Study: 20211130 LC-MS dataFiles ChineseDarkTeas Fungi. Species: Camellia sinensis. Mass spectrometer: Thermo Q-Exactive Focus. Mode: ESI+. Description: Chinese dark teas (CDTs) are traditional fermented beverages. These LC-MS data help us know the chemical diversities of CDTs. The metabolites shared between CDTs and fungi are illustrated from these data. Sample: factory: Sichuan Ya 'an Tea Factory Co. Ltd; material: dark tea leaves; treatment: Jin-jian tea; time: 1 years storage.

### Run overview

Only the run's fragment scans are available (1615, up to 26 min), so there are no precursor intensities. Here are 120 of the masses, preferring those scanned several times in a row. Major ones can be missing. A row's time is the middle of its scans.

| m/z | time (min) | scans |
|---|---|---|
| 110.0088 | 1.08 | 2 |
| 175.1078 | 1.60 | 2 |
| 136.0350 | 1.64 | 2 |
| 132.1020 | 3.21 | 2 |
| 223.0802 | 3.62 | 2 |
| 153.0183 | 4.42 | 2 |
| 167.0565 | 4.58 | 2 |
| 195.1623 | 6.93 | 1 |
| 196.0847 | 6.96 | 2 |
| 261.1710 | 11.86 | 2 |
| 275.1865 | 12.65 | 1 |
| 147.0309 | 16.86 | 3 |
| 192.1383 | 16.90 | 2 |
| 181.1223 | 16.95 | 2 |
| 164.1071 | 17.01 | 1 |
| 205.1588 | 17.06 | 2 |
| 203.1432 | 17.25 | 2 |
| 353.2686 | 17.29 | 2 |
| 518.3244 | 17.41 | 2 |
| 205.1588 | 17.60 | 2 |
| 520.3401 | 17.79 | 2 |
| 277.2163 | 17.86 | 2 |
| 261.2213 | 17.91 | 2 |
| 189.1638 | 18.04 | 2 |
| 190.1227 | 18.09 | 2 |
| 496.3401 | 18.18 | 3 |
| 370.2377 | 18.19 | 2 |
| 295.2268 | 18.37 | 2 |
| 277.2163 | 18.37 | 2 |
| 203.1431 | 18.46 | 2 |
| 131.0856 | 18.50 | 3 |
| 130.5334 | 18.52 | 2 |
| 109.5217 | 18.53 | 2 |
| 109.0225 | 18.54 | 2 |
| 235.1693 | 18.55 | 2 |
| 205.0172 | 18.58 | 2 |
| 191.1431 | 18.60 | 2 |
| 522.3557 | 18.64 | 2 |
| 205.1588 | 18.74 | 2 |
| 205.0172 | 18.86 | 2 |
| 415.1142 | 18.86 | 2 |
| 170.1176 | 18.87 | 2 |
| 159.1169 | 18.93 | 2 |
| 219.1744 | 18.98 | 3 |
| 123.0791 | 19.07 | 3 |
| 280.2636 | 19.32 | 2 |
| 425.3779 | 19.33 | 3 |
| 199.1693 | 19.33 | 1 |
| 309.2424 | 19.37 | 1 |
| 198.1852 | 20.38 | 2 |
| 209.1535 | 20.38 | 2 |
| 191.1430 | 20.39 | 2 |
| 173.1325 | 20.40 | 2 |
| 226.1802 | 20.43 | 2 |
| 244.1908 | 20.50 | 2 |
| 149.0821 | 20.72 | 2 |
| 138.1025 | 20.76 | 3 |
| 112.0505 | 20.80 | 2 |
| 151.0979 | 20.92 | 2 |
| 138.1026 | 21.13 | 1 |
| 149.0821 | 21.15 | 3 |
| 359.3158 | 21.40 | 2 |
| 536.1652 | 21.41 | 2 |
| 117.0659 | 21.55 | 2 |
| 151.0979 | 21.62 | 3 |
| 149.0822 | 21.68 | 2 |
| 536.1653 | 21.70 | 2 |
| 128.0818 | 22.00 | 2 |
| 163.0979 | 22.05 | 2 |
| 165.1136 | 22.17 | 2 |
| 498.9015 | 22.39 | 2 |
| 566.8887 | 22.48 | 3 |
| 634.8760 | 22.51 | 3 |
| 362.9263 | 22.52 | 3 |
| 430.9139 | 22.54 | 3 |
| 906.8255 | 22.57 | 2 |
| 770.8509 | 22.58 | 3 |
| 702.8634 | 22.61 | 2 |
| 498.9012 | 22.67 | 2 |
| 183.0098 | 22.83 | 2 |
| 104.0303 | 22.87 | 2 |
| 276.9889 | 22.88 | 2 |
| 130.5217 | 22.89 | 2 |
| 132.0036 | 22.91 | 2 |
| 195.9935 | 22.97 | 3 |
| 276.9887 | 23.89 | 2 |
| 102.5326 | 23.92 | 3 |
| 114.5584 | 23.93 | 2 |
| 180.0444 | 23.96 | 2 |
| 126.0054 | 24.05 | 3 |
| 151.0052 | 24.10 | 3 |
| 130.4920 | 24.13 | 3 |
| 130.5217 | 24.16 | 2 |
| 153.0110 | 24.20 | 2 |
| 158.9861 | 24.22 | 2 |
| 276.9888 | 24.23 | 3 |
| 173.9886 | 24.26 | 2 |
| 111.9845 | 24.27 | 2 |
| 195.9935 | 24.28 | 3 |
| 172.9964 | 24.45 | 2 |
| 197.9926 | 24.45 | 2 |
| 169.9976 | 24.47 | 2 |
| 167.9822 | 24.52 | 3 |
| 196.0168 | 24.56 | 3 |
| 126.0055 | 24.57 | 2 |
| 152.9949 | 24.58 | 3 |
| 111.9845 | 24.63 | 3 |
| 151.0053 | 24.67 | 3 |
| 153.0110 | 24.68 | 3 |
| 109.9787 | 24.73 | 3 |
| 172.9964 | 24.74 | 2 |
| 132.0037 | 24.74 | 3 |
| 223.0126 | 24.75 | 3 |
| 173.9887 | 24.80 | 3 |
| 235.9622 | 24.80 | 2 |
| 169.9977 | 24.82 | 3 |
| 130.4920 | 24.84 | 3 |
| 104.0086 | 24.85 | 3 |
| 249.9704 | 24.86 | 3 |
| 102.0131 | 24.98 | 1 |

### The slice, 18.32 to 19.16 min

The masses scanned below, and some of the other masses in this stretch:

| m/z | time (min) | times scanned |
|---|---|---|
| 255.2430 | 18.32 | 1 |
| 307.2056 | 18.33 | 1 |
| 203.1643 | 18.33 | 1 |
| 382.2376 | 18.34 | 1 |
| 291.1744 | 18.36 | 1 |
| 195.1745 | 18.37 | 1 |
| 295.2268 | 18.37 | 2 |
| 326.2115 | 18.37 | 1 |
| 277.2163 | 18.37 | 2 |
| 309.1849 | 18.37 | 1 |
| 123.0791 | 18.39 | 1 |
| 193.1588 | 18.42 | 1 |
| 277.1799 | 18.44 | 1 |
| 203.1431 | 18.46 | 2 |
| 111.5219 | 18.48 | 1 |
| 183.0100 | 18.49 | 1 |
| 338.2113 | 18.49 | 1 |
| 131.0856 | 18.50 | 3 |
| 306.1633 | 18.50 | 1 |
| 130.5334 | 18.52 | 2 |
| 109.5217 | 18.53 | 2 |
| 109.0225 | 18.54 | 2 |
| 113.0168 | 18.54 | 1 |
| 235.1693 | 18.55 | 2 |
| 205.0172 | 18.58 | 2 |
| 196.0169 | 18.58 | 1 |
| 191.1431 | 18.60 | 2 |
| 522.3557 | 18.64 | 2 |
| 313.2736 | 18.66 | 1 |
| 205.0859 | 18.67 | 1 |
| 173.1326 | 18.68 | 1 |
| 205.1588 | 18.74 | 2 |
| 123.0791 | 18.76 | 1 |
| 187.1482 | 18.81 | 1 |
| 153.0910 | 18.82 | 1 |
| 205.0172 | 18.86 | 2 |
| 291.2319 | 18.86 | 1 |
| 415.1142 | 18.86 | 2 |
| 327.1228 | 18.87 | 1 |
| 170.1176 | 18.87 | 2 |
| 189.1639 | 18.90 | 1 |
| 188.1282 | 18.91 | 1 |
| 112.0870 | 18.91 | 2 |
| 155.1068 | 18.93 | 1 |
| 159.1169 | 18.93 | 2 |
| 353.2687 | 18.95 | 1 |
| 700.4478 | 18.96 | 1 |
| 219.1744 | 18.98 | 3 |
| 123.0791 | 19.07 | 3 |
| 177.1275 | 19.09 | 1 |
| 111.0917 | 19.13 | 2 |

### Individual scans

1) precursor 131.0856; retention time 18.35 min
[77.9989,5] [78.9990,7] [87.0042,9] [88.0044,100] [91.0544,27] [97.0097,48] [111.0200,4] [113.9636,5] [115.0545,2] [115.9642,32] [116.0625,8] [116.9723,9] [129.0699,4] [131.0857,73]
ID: Tentative composition C10H11+. Much of the strong signal is not assigned to this ion.

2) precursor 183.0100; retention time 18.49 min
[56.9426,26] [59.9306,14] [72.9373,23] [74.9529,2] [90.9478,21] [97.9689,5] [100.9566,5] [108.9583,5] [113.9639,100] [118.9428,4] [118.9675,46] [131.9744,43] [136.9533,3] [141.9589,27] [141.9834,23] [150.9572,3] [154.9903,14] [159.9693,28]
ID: Likely inorganic or metal-containing ion.

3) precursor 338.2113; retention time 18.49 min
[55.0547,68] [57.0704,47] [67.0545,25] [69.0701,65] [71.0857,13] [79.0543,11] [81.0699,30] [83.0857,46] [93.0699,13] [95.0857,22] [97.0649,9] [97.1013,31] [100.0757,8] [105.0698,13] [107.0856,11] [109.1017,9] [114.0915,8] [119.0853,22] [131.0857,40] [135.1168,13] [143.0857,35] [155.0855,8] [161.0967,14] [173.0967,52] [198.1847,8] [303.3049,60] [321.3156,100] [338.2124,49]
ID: Fragments with one fitting formula: 155.0855 C12H11+, 143.0857 C11H11+, 135.1168 C10H15+, 131.0857 C10H11+, 119.0853 C9H11+, 114.0915 C6H12NO+, 109.1017 C8H13+, 107.0856 C8H11+, 105.0698 C8H9+, 100.0757 C5H10NO+, 97.1013 C7H13+, 97.0649 C6H9O+, 95.0857 C7H11+, 93.0699 C7H9+, 83.0857 C6H11+, 81.0699 C6H9+, 79.0543 C6H7+, 71.0857 C5H11+, 69.0701 C5H9+, 67.0545 C5H7+, 57.0704 C4H9+, 55.0547 C4H7+.

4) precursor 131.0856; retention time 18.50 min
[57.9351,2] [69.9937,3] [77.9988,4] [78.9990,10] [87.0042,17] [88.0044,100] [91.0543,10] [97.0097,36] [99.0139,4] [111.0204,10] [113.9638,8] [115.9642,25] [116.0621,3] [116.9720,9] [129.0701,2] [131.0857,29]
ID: Tentative composition C10H11+. Much of the strong signal is not assigned to this ion.

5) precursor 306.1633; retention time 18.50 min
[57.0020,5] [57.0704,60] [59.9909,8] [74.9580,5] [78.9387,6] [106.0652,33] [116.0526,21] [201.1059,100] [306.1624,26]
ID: Likely buprofezin, CC(C)N1C(=O)N(c2ccccc2)CSC1=NC(C)(C)C (C16H23N3OS, [M+H]+). Likely class: Azolidines.
Structure candidates for C16H23N3OS [M+H]+, most likely first:
- buprofezin, CC(C)N1C(=O)N(c2ccccc2)CSC1=NC(C)(C)C 0.83
- other 0.17
Assigned peaks:
- 57.0704 C4H9+
- 59.9909 CH2NS+
- 106.0652 C7H8N+
- 116.0526 C5H10NS+
- 201.1059 C9H17N2OS+
- 306.1624 C16H24N3OS+ (precursor)

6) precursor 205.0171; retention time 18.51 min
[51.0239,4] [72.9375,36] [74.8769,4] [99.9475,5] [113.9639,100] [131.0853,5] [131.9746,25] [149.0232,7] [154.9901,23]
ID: Likely inorganic or metal-containing ion.

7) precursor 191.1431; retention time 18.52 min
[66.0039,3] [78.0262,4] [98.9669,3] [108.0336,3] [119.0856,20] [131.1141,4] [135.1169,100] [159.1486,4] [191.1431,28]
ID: C13H19O+; most likely C13H18O as [M+H]+. No structure assigned.
Structure candidates for C13H18O [M+H]+, most likely first:
- 3-[(1S,2S,6R,7R)-2-tricyclo[5.2.1.02,6]decanyl]prop-2-enal, O=CC=CC12CCCC1C1CCC2C1 0.16
- 2-(2,3,5,6-tetramethylphenyl)propanal, Cc1cc(C)c(C)c(C(C)C=O)c1C 0.08
- 1-(2-adamantyl)prop-2-yn-1-ol, C#CC(O)C1C2CC3CC(C2)CC1C3 0.05
- other 0.71
Assigned peaks:
- 119.0856 C9H11+ (loss of C4H8O)
- 135.1169 C10H15+ (loss of C3H4O)
- 191.1431 C13H19O+ (precursor)

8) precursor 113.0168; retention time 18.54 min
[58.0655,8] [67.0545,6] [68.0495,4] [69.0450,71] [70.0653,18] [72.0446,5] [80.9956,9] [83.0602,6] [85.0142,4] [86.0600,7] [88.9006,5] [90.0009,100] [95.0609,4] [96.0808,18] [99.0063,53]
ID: No confident match or formula.

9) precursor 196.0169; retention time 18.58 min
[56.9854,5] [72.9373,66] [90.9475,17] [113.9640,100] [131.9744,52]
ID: Likely inorganic or metal-containing ion.

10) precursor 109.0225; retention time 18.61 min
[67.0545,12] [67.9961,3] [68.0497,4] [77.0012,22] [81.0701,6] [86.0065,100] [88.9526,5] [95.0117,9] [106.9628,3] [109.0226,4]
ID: No confident match or formula.

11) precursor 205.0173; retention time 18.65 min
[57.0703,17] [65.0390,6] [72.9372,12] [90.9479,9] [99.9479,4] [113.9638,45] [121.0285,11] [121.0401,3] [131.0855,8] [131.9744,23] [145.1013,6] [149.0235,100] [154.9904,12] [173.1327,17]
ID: Likely iron adduct ion: FeC7H9N4+.

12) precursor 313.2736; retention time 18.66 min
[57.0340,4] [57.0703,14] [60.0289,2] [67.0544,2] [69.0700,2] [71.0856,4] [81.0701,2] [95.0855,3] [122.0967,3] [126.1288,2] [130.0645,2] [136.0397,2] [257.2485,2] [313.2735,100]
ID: The ion is C19H37O3+.
Assigned peaks:
- 57.0340 C3H5O+
- 57.0703 C4H9+
- 67.0544 C5H7+
- 69.0700 C5H9+
- 71.0856 C5H11+
- 81.0701 C6H9+
- 95.0855 C7H11+
- 257.2485 C16H33O2+ (loss of C3H4O)
- 313.2735 C19H37O3+ (precursor)

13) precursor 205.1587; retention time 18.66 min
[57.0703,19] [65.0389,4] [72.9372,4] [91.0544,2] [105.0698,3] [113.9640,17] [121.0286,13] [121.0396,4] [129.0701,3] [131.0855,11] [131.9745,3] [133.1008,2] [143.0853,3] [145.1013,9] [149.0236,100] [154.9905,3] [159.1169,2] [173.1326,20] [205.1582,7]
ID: The ion is C14H21O+. This scan alone may not settle the call. Much of the strong signal is not assigned to this ion.

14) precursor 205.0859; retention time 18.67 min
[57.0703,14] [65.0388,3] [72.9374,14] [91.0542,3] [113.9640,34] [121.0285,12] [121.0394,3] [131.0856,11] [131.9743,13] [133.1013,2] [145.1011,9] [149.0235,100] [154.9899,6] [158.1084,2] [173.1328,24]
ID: Likely Monobutyl phthalate, CCCCOC(=O)c1ccccc1C(=O)O (C12H14O4, [M+H-H2O]+). Likely class: Benzene and substituted derivatives.
Structure candidates for C12H14O4 [M+H-H2O]+, most likely first:
- Monobutyl phthalate, CCCCOC(=O)c1ccccc1C(=O)O 0.71
- other 0.29
Assigned peaks:
- 57.0703 C4H9+
- 121.0285 C7H5O2+ (loss of C5H8O)
- 131.0856 C10H11+ (loss of C2H2O3)
- 149.0235 C8H5O3+ (loss of C4H8)

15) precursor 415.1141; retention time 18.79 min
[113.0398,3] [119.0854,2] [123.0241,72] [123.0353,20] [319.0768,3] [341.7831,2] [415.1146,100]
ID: C26H17F2O3+; most likely C26H16F2O3 as [M+H]+. No structure assigned. Likely class: Benzene and substituted derivatives.
Structure candidates for C26H16F2O3 [M+H]+, most likely first:
- O=C(c1ccc(F)cc1)c1ccc(Oc2ccc(C(=O)c3ccc(F)cc3)cc2)cc1 0.49
- O=C(c1ccc(Oc2ccc(C(=O)c3cccc(F)c3)cc2)cc1)c1cccc(F)c1 0.05
- other 0.46
Assigned peaks:
- 113.0398 C6H6FO+
- 123.0241 C7H4FO+
- 415.1146 C26H17F2O3+ (precursor)

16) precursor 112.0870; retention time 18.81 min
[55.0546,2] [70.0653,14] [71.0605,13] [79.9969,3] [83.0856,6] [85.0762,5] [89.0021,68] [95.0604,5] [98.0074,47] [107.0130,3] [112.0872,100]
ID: C5H10N3+; most likely C5H9N3 as [M+H]+. No structure assigned.

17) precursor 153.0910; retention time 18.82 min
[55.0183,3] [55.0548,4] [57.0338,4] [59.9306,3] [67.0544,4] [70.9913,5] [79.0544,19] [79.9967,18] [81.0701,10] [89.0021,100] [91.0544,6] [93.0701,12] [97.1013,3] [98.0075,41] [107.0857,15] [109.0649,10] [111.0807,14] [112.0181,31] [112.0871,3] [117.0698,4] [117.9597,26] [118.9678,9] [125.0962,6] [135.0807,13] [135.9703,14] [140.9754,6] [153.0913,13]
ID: Tentative composition C9H13O2+. Much of the strong signal is not assigned to this ion.

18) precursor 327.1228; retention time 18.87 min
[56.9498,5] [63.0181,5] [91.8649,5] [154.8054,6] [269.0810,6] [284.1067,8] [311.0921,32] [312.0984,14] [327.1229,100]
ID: The ion is C19H19O5+. This scan alone may not settle the call.

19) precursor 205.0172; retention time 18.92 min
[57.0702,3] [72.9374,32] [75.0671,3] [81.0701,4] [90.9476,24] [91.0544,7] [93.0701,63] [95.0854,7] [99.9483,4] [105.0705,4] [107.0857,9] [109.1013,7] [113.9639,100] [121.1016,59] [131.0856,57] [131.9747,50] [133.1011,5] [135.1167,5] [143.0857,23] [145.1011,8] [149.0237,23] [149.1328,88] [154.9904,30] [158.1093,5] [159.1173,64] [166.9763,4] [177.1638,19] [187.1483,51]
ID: Likely iron adduct ion: FeC7H9N4+. This scan alone may not settle the call.

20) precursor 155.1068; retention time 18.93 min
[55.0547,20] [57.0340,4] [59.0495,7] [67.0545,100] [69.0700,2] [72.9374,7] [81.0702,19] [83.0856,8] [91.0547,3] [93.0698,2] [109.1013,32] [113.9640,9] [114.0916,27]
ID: C9H15O2+; most likely C9H14O2 as [M+H]+. No structure assigned.
Assigned peaks:
- 55.0547 C4H7+
- 59.0495 C3H7O+ (loss of C6H8O)
- 67.0545 C5H7+ (loss of C4H8O2)
- 81.0702 C6H9+ (loss of C3H6O2)
- 83.0856 C6H11+ (loss of C3H4O2)
- 109.1013 C8H13+ (loss of CH2O2)

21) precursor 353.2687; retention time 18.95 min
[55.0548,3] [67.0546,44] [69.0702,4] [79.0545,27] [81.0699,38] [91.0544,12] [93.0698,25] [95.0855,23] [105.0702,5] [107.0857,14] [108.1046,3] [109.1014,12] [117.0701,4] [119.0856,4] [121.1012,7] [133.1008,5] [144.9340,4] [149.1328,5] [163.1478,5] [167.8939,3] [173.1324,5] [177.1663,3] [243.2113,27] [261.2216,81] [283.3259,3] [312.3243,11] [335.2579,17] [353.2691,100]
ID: Likely the lipid MG 18:3 (C21H36O4, [M+H]+).
Assigned peaks:
- 55.0548 C4H7+
- 67.0546 C5H7+
- 69.0702 C5H9+
- 79.0545 C6H7+
- 81.0699 C6H9+
- 91.0544 C7H7+
- 93.0698 C7H9+
- 95.0855 C7H11+
- 105.0702 C8H9+
- 107.0857 C8H11+
- 109.1014 C8H13+
- 117.0701 C9H9+
- 119.0856 C9H11+
- 121.1012 C9H13+
- 133.1008 C10H13+
- 149.1328 C11H17+
- 163.1478 C12H19+
- 173.1324 C13H17+
- 243.2113 C18H27+
- 261.2216 C18H29O+ (loss of C3H8O3)
- 335.2579 C21H35O3+ (loss of H2O)
- 353.2691 C21H37O4+ (precursor)

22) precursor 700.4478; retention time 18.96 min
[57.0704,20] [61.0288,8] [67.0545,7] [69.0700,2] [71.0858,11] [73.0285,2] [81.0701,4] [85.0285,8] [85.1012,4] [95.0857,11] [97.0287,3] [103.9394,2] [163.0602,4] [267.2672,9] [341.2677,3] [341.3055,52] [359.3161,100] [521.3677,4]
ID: Tentative composition C33H66NO14+.
Assigned peaks:
- 57.0704 C4H9+
- 61.0288 C2H5O2+
- 67.0545 C5H7+
- 71.0858 C5H11+
- 81.0701 C6H9+
- 85.0285 C4H5O2+
- 85.1012 C6H13+
- 95.0857 C7H11+
- 341.3055 C21H41O3+
- 359.3161 C21H43O4+

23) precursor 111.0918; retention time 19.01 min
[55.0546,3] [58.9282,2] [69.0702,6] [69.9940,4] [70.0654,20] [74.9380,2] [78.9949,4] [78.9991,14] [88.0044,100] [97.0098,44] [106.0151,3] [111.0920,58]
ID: Tentative composition C6H11N2+. Much of the strong signal is not assigned to this ion.

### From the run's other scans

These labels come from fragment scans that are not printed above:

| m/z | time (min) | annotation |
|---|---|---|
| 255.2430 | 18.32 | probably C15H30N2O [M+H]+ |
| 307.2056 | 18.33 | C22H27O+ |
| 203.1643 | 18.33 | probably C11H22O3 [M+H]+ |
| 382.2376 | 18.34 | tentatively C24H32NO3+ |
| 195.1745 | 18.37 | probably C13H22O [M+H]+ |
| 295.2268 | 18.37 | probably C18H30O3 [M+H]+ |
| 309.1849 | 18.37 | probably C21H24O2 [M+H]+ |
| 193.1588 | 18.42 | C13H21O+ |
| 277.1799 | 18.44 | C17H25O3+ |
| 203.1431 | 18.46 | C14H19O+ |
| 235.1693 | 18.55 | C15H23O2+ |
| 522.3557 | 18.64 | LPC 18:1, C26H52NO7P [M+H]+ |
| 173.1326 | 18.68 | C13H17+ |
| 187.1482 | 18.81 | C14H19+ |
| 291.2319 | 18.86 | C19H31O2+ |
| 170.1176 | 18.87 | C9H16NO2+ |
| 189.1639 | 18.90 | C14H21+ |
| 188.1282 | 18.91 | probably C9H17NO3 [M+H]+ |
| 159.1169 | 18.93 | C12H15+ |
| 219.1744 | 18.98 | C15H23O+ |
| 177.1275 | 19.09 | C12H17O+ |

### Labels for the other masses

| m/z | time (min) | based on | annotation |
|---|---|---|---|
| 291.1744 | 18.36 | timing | probably [M+H-H2O]+ of the molecule that gives 309.1849 (C21H24O2) |
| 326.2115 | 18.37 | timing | probably [M+NH4]+ of the molecule that gives 309.1849 (C21H24O2) |
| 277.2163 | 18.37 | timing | probably [M+H-H2O]+ of the molecule that gives 295.2268 (C18H30O3) |
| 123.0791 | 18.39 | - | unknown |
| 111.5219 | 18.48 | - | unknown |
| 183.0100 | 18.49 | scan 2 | probably an inorganic or metal-containing ion |
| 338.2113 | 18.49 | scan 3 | unknown |
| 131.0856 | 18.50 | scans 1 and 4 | tentatively C10H11+ (the spectrum may be mixed) |
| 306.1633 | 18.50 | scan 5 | likely buprofezin, C16H23N3OS [M+H]+ |
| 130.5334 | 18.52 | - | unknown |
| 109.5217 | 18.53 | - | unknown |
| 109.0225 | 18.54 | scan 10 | unknown |
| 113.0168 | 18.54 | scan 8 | unknown |
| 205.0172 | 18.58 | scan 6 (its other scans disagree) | probably an inorganic or metal-containing ion |
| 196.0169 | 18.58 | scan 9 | probably an inorganic or metal-containing ion |
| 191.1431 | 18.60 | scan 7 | probably C13H18O [M+H]+ |
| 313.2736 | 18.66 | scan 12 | C19H37O3+ |
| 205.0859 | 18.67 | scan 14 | likely Monobutyl phthalate, C12H14O4 [M+H-H2O]+, usually a lab contaminant |
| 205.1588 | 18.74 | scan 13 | probably C14H21O+ (the spectrum may be mixed) |
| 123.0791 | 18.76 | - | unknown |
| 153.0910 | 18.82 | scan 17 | tentatively C9H13O2+ (the spectrum may be mixed) |
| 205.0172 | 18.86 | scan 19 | probably an iron adduct ion |
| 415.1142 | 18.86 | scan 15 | probably C26H16F2O3 [M+H]+ |
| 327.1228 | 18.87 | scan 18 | probably C19H19O5+ |
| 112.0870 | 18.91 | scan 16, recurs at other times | probably C5H9N3 [M+H]+ (perhaps background, or a peak's tail) |
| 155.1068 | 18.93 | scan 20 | probably C9H14O2 [M+H]+ |
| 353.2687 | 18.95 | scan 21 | likely MG 18:3, C21H36O4 [M+H]+ |
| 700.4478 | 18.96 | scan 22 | tentatively C33H66NO14+ |
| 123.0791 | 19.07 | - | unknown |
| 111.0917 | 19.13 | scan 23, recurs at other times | tentatively C6H11N2+ (the spectrum may be mixed) (perhaps background, or a peak's tail) |

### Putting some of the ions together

- At 18.37 min, 2 masses probably come from one molecule, C18H30O3: 295.2268 [M+H]+ and 277.2163 [M+H-H2O]+.
- At 18.37 min, 3 masses probably come from one molecule, C21H24O2: 309.1849 [M+H]+, 326.2115 [M+NH4]+ and 291.1744 [M+H-H2O]+.